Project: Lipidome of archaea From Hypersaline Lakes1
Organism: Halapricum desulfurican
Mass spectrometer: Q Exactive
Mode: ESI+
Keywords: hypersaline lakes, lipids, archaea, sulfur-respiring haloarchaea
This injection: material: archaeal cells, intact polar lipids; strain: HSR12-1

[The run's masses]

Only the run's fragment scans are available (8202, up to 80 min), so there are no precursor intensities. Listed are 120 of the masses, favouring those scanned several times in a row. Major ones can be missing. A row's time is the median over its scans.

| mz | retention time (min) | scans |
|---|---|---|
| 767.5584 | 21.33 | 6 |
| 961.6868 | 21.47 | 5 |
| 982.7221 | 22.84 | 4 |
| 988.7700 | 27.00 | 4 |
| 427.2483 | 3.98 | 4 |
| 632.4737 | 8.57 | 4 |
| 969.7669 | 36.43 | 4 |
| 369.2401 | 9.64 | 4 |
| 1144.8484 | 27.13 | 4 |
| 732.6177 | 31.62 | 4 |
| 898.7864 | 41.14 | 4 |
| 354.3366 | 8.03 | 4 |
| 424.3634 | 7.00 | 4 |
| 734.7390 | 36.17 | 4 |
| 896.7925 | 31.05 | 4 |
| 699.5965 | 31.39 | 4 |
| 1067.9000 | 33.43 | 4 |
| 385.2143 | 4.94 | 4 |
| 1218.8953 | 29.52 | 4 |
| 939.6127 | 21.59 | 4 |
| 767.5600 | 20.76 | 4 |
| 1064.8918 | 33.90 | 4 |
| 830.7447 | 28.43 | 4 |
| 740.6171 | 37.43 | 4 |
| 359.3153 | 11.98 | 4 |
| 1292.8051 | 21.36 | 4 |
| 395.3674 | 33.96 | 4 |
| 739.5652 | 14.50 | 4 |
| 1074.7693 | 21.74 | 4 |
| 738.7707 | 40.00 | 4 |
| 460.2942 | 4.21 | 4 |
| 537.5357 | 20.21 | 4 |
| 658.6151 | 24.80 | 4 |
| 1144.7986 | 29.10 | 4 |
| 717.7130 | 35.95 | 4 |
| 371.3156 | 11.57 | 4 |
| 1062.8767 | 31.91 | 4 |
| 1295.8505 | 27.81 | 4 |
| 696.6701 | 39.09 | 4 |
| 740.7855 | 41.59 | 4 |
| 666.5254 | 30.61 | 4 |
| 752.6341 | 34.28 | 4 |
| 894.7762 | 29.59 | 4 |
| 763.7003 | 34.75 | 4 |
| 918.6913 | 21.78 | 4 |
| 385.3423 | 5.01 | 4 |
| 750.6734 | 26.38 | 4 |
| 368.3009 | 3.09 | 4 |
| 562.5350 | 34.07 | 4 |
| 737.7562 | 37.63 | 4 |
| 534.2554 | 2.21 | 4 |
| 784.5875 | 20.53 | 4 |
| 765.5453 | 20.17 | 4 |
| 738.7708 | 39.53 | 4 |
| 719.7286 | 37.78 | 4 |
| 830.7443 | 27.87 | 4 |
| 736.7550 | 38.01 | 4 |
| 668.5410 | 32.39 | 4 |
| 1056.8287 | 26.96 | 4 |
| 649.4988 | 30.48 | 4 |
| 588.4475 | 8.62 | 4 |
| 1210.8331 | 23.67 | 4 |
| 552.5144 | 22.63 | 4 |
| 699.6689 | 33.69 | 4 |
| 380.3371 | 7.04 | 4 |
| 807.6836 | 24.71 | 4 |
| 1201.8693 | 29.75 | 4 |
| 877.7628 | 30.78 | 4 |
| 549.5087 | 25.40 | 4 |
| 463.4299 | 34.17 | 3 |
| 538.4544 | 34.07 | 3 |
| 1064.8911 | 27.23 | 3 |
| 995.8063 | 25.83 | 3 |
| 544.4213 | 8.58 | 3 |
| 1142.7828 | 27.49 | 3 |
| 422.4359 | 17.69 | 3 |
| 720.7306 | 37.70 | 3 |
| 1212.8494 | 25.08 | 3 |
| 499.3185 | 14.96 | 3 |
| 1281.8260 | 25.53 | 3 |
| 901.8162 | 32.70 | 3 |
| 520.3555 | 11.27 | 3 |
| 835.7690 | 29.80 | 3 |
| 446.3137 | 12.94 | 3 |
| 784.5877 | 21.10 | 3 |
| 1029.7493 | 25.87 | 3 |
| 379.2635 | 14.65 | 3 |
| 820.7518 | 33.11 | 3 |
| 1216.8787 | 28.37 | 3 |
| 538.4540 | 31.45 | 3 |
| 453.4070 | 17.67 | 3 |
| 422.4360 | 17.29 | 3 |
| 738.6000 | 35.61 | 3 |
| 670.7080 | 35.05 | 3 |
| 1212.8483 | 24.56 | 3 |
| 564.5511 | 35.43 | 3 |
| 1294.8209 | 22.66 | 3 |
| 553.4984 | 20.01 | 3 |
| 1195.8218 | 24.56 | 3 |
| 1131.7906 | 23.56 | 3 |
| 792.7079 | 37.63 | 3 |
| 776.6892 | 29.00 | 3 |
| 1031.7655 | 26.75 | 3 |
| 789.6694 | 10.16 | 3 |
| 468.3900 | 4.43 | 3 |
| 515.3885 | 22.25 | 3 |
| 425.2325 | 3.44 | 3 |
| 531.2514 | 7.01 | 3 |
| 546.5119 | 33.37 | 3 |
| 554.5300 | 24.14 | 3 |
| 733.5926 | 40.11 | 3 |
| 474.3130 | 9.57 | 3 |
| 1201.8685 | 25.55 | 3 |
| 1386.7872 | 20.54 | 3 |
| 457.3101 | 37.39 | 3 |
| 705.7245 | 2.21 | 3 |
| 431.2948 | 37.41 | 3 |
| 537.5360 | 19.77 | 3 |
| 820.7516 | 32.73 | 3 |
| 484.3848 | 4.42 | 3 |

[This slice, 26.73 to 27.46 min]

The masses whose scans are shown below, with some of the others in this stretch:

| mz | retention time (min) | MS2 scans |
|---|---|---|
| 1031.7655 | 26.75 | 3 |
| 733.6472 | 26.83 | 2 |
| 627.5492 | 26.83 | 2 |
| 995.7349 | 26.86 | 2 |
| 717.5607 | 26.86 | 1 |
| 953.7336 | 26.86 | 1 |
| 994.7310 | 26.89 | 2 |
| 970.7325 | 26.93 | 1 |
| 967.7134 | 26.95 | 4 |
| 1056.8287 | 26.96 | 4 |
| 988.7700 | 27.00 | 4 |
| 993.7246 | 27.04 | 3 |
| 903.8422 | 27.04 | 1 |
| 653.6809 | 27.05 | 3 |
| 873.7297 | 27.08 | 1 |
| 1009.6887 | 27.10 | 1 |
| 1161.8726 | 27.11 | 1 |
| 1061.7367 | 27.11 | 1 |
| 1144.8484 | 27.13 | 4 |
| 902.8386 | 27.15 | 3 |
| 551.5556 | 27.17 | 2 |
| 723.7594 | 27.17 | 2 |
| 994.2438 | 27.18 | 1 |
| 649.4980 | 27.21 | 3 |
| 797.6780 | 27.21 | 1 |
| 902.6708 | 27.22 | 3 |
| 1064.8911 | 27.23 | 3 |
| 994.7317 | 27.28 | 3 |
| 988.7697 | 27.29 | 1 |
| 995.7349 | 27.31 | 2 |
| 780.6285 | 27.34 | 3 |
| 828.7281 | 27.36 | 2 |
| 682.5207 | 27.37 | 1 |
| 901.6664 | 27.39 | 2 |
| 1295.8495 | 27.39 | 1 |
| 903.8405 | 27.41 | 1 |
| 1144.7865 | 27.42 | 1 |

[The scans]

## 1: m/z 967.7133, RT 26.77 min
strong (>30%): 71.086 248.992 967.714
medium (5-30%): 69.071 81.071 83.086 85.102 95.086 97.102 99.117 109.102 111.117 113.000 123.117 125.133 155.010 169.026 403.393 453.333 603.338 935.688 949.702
Fragments with one fitting formula: 125.133 C9H17+, 123.117 C9H15+, 111.117 C8H15+, 109.102 C8H13+, 99.117 C7H15+, 97.102 C7H13+, 95.086 C7H11+, 85.102 C6H13+, 83.086 C6H11+, 81.071 C6H9+, 71.086 C5H11+. No formula scored well. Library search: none.

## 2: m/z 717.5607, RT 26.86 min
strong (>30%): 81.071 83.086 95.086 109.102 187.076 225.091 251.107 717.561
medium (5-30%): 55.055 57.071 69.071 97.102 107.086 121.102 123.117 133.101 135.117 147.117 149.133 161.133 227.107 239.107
The ion is C51H73O2+. Estimated probability 0.95.
Fragment ions: m/z 55.055 C4H7+; m/z 57.071 C4H9+; m/z 69.071 C5H9+; m/z 81.071 C6H9+; m/z 83.086 C6H11+; m/z 95.086 C7H11+; m/z 97.102 C7H13+; m/z 107.086 C8H11+; m/z 109.102 C8H13+; m/z 121.102 C9H13+; m/z 123.117 C9H15+; m/z 133.101 C10H13+; m/z 135.117 C10H15+; m/z 147.117 C11H15+; m/z 149.133 C11H17+; m/z 161.133 C12H17+; m/z 187.076 C12H11O2+; m/z 225.091 C15H13O2+; m/z 227.107 C15H15O2+; m/z 239.107 C16H15O2+; m/z 717.561 precursor

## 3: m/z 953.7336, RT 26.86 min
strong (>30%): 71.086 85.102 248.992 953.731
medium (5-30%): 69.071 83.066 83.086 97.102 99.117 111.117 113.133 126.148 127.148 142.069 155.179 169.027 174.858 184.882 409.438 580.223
Fragments with one fitting formula: 127.148 C9H19+, 113.133 C8H17+, 111.117 C8H15+, 99.117 C7H15+, 97.102 C7H13+, 85.102 C6H13+, 83.086 C6H11+, 69.071 C5H9+. No formula scored well. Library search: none.

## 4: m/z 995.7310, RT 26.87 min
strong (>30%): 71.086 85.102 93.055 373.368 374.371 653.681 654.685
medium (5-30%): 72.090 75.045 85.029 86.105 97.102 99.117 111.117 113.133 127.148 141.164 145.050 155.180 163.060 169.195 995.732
Fragments with one fitting formula: 127.148 C9H19+, 113.133 C8H17+, 111.117 C8H15+, 99.117 C7H15+, 97.102 C7H13+, 93.055 C3H9O3+, 85.102 C6H13+, 85.029 C4H5O2+, 75.045 C3H7O2+, 71.086 C5H11+. No formula scored well. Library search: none.

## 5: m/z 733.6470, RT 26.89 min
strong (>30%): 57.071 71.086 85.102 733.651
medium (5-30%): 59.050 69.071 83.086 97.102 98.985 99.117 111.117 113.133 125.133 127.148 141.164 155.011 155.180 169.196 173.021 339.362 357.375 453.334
Ion C43H90O6P+, likely [M+H]+ of C43H89O6P; structure open. Estimated probability 0.93.
Chance of each structure for C43H89O6P [M+H]+: 2,3-bis-O-phytanyl-glycerol 1-phosphate, CC(C)CCCC(C)CCCC(C)CCCC(C)CCOCC(COP(=O)(O)O)OCCC(C)CCCC(C)CCCC(C)CCCC(C)C 0.30; something else 0.70
Fragment ions: m/z 57.071 C4H9+; m/z 59.050 C3H7O+; m/z 69.071 C5H9+; m/z 71.086 C5H11+; m/z 83.086 C6H11+; m/z 85.102 C6H13+; m/z 97.102 C7H13+; m/z 98.985 H4O4P+; m/z 99.117 C7H15+; m/z 111.117 C8H15+; m/z 113.133 C8H17+; m/z 125.133 C9H17+; m/z 127.148 C9H19+; m/z 141.164 C10H21+; m/z 155.011 C3H8O5P+; m/z 155.180 C11H23+; m/z 169.196 C12H25+; m/z 173.021 C3H10O6P+; m/z 357.375 C23H49O2+; m/z 733.651 precursor

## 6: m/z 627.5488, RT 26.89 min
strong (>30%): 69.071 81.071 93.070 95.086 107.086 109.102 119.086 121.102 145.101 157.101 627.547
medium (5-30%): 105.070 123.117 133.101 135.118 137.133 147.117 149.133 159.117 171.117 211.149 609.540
Losses from the precursor: H2O to 609.540. Fragments with one fitting formula: 159.117 C12H15+, 149.133 C11H17+, 137.133 C10H17+, 135.118 C10H15+, 133.101 C10H13+, 123.117 C9H15+, 121.102 C9H13+, 119.086 C9H11+, 109.102 C8H13+, 107.086 C8H11+, 105.070 C8H9+, 95.086 C7H11+, 93.070 C7H9+, 81.071 C6H9+. No formula scored well. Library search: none.

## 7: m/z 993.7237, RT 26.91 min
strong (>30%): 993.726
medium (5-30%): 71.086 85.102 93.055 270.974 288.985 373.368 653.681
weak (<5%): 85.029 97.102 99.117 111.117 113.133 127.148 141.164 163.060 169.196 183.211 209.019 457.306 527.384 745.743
Fragments with one fitting formula: 169.196 C12H25+, 127.148 C9H19+, 113.133 C8H17+, 111.117 C8H15+, 99.117 C7H15+, 97.102 C7H13+, 93.055 C3H9O3+, 85.102 C6H13+, 85.029 C4H5O2+. No formula scored well. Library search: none.

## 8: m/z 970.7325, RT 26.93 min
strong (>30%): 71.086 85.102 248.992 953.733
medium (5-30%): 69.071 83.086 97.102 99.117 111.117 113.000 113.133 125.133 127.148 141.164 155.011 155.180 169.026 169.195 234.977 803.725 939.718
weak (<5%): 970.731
Fragments with one fitting formula: 169.195 C12H25+, 127.148 C9H19+, 125.133 C9H17+, 113.133 C8H17+, 111.117 C8H15+, 99.117 C7H15+, 97.102 C7H13+, 85.102 C6H13+, 83.086 C6H11+, 71.086 C5H11+, 69.071 C5H9+. No formula scored well. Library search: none.

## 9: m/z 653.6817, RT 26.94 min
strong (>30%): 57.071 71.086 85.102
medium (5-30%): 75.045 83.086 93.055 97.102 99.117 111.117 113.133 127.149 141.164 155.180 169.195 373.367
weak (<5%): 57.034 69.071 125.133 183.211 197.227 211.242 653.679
[M+H]+ of C43H88O3; a weak lead is Archaeol, CC(C)CCCC(C)CCCC(C)CCCC(C)CCOCC(CO)OCCC(C)CCCC(C)CCCC(C)CCCC(C)C or something close to it. Estimated probability 0.52.
Chance of each structure for C43H88O3 [M+H]+: Archaeol, CC(C)CCCC(C)CCCC(C)CCCC(C)CCOCC(CO)OCCC(C)CCCC(C)CCCC(C)CCCC(C)C 0.33; 1,3-bis(3,7,11,15-tetramethylhexadecoxy)propan-2-ol, CC(C)CCCC(C)CCCC(C)CCCC(C)CCOCC(O)COCCC(C)CCCC(C)CCCC(C)CCCC(C)C 0.07; something else 0.60
Fragment ions: m/z 57.034 C3H5O+; m/z 57.071 C4H9+; m/z 71.086 C5H11+; m/z 75.045 C3H7O2+; m/z 83.086 C6H11+; m/z 85.102 C6H13+; m/z 93.055 C3H9O3+; m/z 97.102 C7H13+; m/z 99.117 C7H15+; m/z 111.117 C8H15+; m/z 113.133 C8H17+; m/z 127.149 C9H19+; m/z 141.164 C10H21+; m/z 155.180 C11H23+; m/z 169.195 C12H25+; m/z 183.211 C13H27+; m/z 197.227 C14H29+; m/z 211.242 C15H31+; m/z 653.679 precursor

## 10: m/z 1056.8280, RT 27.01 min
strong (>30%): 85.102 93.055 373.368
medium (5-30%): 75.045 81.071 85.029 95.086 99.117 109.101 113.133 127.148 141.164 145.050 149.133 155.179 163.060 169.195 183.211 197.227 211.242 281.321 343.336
Fragments with one fitting formula: 169.195 C12H25+, 149.133 C11H17+, 145.050 C6H9O4+, 127.148 C9H19+, 113.133 C8H17+, 109.101 C8H13+, 99.117 C7H15+, 95.086 C7H11+, 93.055 C3H9O3+, 85.102 C6H13+, 85.029 C4H5O2+, 81.071 C6H9+, 75.045 C3H7O2+. No formula scored well. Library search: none.

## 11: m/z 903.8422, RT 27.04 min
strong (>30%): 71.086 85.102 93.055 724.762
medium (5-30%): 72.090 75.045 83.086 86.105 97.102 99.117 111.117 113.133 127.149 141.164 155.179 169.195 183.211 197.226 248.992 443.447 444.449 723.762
Fragments with one fitting formula: 127.149 C9H19+, 113.133 C8H17+, 111.117 C8H15+, 99.117 C7H15+, 97.102 C7H13+, 93.055 C3H9O3+, 85.102 C6H13+, 83.086 C6H11+, 75.045 C3H7O2+, 71.086 C5H11+. No formula scored well. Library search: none.

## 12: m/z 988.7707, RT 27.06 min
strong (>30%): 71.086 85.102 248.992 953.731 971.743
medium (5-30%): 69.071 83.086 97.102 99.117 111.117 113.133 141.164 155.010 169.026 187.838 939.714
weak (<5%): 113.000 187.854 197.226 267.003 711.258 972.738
Fragments with one fitting formula: 113.133 C8H17+, 111.117 C8H15+, 99.117 C7H15+, 97.102 C7H13+, 85.102 C6H13+, 83.086 C6H11+, 71.086 C5H11+. No formula scored well. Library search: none.

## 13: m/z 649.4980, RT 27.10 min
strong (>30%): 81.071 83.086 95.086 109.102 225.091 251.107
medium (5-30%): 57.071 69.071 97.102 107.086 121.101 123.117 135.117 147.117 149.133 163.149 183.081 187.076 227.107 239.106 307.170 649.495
[M+H]+ of C46H64O2; a weak lead is menaquinone-7, CC(C)=CCCC(C)=CCCC(C)=CCCC(C)=CCCC(C)=CCCC(C)=CCCC(C)=CCC1=C(C)C(=O)c2ccccc2C1=O or something close to it. Estimated probability 0.52.
Chance of each structure for C46H64O2 [M+H]+: menaquinone-7, CC(C)=CCCC(C)=CCCC(C)=CCCC(C)=CCCC(C)=CCCC(C)=CCCC(C)=CCC1=C(C)C(=O)c2ccccc2C1=O 0.22; CC=C(CCC=C(C)CCC=C(C)CCC=C(C)CCC=C(C)CCC=C(C)CCC=C(C)C)CC1=C(C)C(=O)c2ccccc2C1=O 0.05; CC(C)=CCCC(C)=CCCC(C)=CCCC(C)=CC(CC=C(C)CCC=C(C)CCC=C(C)C)C1=C(C)C(=O)c2ccccc2C1=O 0.05; something else 0.68
Fragment ions: m/z 57.071 C4H9+; m/z 69.071 C5H9+; m/z 81.071 C6H9+; m/z 83.086 C6H11+; m/z 95.086 C7H11+; m/z 97.102 C7H13+; m/z 107.086 C8H11+; m/z 109.102 C8H13+; m/z 121.101 C9H13+; m/z 123.117 C9H15+; m/z 135.117 C10H15+; m/z 147.117 C11H15+; m/z 149.133 C11H17+; m/z 163.149 C12H19+; m/z 183.081 C13H11O+; m/z 187.076 C12H11O2+; m/z 225.091 C15H13O2+; m/z 227.107 C15H15O2+; m/z 307.170 C21H23O2+; m/z 649.495 precursor

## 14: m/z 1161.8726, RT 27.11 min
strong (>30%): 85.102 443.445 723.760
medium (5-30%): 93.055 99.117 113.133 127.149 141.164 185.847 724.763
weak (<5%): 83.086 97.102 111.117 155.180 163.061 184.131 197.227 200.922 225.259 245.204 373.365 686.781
Fragments with one fitting formula: 141.164 C10H21+, 127.149 C9H19+, 113.133 C8H17+, 99.117 C7H15+, 93.055 C3H9O3+, 85.102 C6H13+. No formula scored well. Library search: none.

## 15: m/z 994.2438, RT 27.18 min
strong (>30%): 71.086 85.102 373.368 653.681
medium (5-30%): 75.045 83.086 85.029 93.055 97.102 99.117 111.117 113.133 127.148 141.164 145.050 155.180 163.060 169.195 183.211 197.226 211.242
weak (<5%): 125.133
Fragments with one fitting formula: 127.148 C9H19+, 113.133 C8H17+, 111.117 C8H15+, 99.117 C7H15+, 97.102 C7H13+, 93.055 C3H9O3+, 85.102 C6H13+, 85.029 C4H5O2+, 83.086 C6H11+, 75.045 C3H7O2+, 71.086 C5H11+. No formula scored well. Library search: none.

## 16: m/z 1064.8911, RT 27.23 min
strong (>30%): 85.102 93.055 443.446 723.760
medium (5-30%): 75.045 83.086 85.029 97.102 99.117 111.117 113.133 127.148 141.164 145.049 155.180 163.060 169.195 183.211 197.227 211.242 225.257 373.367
Fragments with one fitting formula: 127.148 C9H19+, 113.133 C8H17+, 111.117 C8H15+, 99.117 C7H15+, 97.102 C7H13+, 93.055 C3H9O3+, 85.102 C6H13+, 85.029 C4H5O2+, 83.086 C6H11+, 75.045 C3H7O2+. No formula scored well. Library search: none.

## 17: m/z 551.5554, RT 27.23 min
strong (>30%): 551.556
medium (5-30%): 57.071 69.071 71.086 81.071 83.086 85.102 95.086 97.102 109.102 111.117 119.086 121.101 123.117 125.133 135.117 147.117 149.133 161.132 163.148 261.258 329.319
Tentative formulas, best first: C40H71+, score 0.84. If C40H71+: assigned product ions: 163.148 C12H19+, 161.132 C12H17+, 149.133 C11H17+, 147.117 C11H15+, 135.117 C10H15+, 125.133 C9H17+, 123.117 C9H15+, 121.101 C9H13+, 119.086 C9H11+, 111.117 C8H15+, 109.102 C8H13+, 97.102 C7H13+, 95.086 C7H11+, 85.102 C6H13+, 83.086 C6H11+, 81.071 C6H9+, 71.086 C5H11+, 69.071 C5H9+, 57.071 C4H9+. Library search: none.

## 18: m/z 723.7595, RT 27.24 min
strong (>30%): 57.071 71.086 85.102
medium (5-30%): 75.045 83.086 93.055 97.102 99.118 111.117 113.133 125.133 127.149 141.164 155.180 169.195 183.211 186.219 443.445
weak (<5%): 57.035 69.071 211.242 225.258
Ion C48H99O3+, likely [M+H]+ of C48H98O3; structure open. Estimated probability 0.86.
Chance of each structure for C48H98O3 [M+H]+: CC(C)CCCC(C)CCCC(C)CCCC(C)CCCC(C)CCOC(CO)COCCC(C)CCCC(C)CCCC(C)CCCC(C)C 0.08; CC(C)CCCC(C)CCCC(C)CCCC(C)CCCC(C)CCOCC(CO)OCCC(C)CCCC(C)CCCC(C)CCCC(C)C (in silico) 0.03; something else 0.89
Fragment ions: m/z 57.035 C3H5O+; m/z 57.071 C4H9+; m/z 69.071 C5H9+; m/z 71.086 C5H11+; m/z 75.045 C3H7O2+; m/z 83.086 C6H11+; m/z 85.102 C6H13+; m/z 93.055 C3H9O3+; m/z 97.102 C7H13+; m/z 99.118 C7H15+; m/z 111.117 C8H15+; m/z 113.133 C8H17+; m/z 125.133 C9H17+; m/z 127.149 C9H19+; m/z 141.164 C10H21+; m/z 155.180 C11H23+; m/z 169.195 C12H25+; m/z 183.211 C13H27+; m/z 225.258 C16H33+

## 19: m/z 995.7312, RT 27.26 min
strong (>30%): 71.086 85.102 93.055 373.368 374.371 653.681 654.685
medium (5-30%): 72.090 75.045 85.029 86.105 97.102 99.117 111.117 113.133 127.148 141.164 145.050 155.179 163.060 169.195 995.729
Fragments with one fitting formula: 127.148 C9H19+, 113.133 C8H17+, 111.117 C8H15+, 99.117 C7H15+, 97.102 C7H13+, 93.055 C3H9O3+, 85.102 C6H13+, 85.029 C4H5O2+, 75.045 C3H7O2+, 71.086 C5H11+. No formula scored well. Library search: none.

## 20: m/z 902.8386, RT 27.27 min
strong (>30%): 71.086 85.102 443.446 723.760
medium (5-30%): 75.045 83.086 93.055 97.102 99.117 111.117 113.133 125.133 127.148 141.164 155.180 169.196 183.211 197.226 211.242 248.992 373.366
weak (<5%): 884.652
Ion formula probably C54H112NO8+. Estimated probability 0.59.
Chance of each structure for C54H108O8 [M+NH4]+: CC(C)CCCC(C)CCCC(C)CCCC(C)CCCC(C)CCOCC(COC1OC(CO)C(O)C(O)C1O)OCCC(C)CCCC(C)CCCC(C)CCCC(C)C (in silico) 0.07; CC(C)CCCC(C)CCCC(C)CCCC(C)CCCC(C)CCOC(COCCC(C)CCCC(C)CCCC(C)CCCC(C)C)COC1OC(CO)C(O)C(O)C1O (in silico) 0.05; something else 0.88
Fragment ions: m/z 71.086 C5H11+; m/z 75.045 C3H7O2+; m/z 83.086 C6H11+; m/z 85.102 C6H13+; m/z 93.055 C3H9O3+; m/z 97.102 C7H13+; m/z 99.117 C7H15+; m/z 111.117 C8H15+; m/z 113.133 C8H17+; m/z 125.133 C9H17+; m/z 127.148 C9H19+; m/z 141.164 C10H21+; m/z 155.180 C11H23+; m/z 169.196 C12H25+; m/z 183.211 C13H27+; m/z 197.226 C14H29+; m/z 211.242 C15H31+

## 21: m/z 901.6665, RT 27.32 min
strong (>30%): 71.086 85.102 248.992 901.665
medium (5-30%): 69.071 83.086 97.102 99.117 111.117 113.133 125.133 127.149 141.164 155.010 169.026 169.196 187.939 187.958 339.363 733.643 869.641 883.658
[M+H]+ of C47H98O11P2; a weak lead is PGP-Me, COP(=O)(O)OCC(O)COP(=O)(O)OCC(COCCC(C)CCCC(C)CCCC(C)CCCC(C)C)OCCC(C)CCCC(C)CCCC(C)CCCC(C)C or something close to it. Estimated probability 0.54.
Fragment ions: m/z 69.071 C5H9+; m/z 71.086 C5H11+; m/z 83.086 C6H11+; m/z 85.102 C6H13+; m/z 97.102 C7H13+; m/z 99.117 C7H15+; m/z 111.117 C8H15+; m/z 113.133 C8H17+; m/z 125.133 C9H17+; m/z 127.149 C9H19+; m/z 141.164 C10H21+; m/z 169.026 C4H10O5P+; m/z 169.196 C12H25+; m/z 339.363 C23H47O+; m/z 733.643 C43H91O4P2+; m/z 869.641 C46H95O10P2+ loss of CH4O; m/z 883.658 C47H97O10P2+ loss of H2O; m/z 901.665 precursor

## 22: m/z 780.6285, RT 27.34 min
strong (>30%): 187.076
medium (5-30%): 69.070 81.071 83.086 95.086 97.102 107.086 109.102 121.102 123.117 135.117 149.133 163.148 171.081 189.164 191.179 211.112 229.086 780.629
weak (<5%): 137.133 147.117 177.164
Fragments with one fitting formula: 163.148 C12H19+, 149.133 C11H17+, 135.117 C10H15+, 123.117 C9H15+, 121.102 C9H13+, 109.102 C8H13+, 107.086 C8H11+, 97.102 C7H13+, 95.086 C7H11+, 83.086 C6H11+, 81.071 C6H9+, 69.070 C5H9+. No formula scored well. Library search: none.

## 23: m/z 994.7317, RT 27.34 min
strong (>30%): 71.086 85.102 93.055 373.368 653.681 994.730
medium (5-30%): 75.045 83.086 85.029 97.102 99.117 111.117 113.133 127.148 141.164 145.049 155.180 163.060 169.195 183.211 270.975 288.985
Fragments with one fitting formula: 169.195 C12H25+, 155.180 C11H23+, 127.148 C9H19+, 113.133 C8H17+, 111.117 C8H15+, 99.117 C7H15+, 97.102 C7H13+, 93.055 C3H9O3+, 85.102 C6H13+, 85.029 C4H5O2+, 83.086 C6H11+, 75.045 C3H7O2+, 71.086 C5H11+. No formula scored well. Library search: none.

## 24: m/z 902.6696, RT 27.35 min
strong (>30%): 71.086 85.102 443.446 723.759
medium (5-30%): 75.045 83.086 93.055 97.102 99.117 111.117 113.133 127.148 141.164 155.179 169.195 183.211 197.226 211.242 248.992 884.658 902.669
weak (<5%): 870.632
Ion C47H99O11P2+, likely [M+H]+ of C47H98O11P2; structure open. What was isolated is the M+1 isotope of that ion. Estimated probability 0.73.

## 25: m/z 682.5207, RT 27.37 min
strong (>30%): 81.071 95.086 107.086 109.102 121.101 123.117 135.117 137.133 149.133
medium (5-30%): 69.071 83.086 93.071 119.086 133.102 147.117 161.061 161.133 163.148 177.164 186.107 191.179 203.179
Ion C46H68NO3+, likely [M+NH4]+ of C46H64O3; structure open. Estimated probability 0.94. Class: Prenol lipids.
Fragment ions: m/z 69.071 C5H9+; m/z 81.071 C6H9+; m/z 83.086 C6H11+; m/z 93.071 C7H9+; m/z 95.086 C7H11+; m/z 107.086 C8H11+; m/z 109.102 C8H13+; m/z 119.086 C9H11+; m/z 121.101 C9H13+; m/z 123.117 C9H15+; m/z 133.102 C10H13+; m/z 135.117 C10H15+; m/z 137.133 C10H17+; m/z 147.117 C11H15+; m/z 149.133 C11H17+; m/z 161.061 C10H9O2+; m/z 161.133 C12H17+; m/z 163.148 C12H19+; m/z 177.164 C13H21+; m/z 191.179 C14H23+

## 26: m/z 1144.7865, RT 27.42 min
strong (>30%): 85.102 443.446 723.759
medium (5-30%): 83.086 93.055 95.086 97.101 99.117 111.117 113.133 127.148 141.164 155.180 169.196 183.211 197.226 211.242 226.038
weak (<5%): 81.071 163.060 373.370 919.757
Fragments with one fitting formula: 169.196 C12H25+, 127.148 C9H19+, 113.133 C8H17+, 111.117 C8H15+, 99.117 C7H15+, 97.101 C7H13+, 95.086 C7H11+, 93.055 C3H9O3+, 85.102 C6H13+, 83.086 C6H11+. No formula scored well. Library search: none.

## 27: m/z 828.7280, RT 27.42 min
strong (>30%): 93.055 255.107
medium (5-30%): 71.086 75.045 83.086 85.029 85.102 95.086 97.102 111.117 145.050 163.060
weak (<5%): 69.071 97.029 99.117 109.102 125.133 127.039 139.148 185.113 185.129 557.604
Fragments with one fitting formula: 145.050 C6H9O4+, 111.117 C8H15+, 97.102 C7H13+, 95.086 C7H11+, 93.055 C3H9O3+, 85.102 C6H13+, 85.029 C4H5O2+, 83.086 C6H11+, 75.045 C3H7O2+. No formula scored well. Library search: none.

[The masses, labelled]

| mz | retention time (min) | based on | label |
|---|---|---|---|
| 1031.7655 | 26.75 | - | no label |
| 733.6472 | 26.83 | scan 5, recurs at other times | probably C43H89O6P [M+H]+ (perhaps background, or a peak's tail) |
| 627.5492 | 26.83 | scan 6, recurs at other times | no label (perhaps background, or a peak's tail) |
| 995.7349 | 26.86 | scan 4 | no label |
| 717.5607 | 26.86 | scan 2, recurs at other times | C51H73O2+ (perhaps background, or a peak's tail) |
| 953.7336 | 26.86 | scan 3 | no label |
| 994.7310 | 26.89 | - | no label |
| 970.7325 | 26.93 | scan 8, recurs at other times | no label (perhaps background, or a peak's tail) |
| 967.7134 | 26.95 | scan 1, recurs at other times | no label (perhaps background, or a peak's tail) |
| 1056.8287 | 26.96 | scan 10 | no label |
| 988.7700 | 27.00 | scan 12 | no label |
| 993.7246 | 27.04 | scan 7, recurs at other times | no label (perhaps background, or a peak's tail) |
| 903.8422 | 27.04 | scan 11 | no label |
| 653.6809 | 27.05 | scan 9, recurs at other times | tentatively Archaeol or an isomer, C43H88O3 [M+H]+ (perhaps background, or a peak's tail) |
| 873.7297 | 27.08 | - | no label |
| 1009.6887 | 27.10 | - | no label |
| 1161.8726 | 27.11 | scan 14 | no label |
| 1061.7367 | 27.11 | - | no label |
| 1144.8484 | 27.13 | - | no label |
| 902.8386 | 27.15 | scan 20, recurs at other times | tentatively C54H112NO8+ (perhaps background, or a peak's tail) |
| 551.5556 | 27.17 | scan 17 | no label |
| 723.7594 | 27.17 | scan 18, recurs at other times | probably C48H98O3 [M+H]+ (perhaps background, or a peak's tail) |
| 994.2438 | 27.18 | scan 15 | no label |
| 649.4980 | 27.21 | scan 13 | tentatively menaquinone-7 or an isomer, C46H64O2 [M+H]+ |
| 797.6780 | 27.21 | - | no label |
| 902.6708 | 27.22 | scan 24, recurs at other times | perhaps an isotope peak of C47H99O11P2+ (perhaps background, or a peak's tail) |
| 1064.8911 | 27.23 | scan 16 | no label |
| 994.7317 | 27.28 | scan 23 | no label |
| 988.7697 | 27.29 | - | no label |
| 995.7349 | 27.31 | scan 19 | no label |
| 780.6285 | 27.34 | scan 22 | no label |
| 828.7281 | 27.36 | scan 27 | no label |
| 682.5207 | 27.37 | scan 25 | probably C46H64O3 [M+NH4]+ |
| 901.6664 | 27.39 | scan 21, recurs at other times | tentatively PGP-Me or an isomer, C47H98O11P2 [M+H]+ (perhaps background, or a peak's tail) |
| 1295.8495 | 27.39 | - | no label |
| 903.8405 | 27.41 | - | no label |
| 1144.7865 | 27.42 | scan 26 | no label |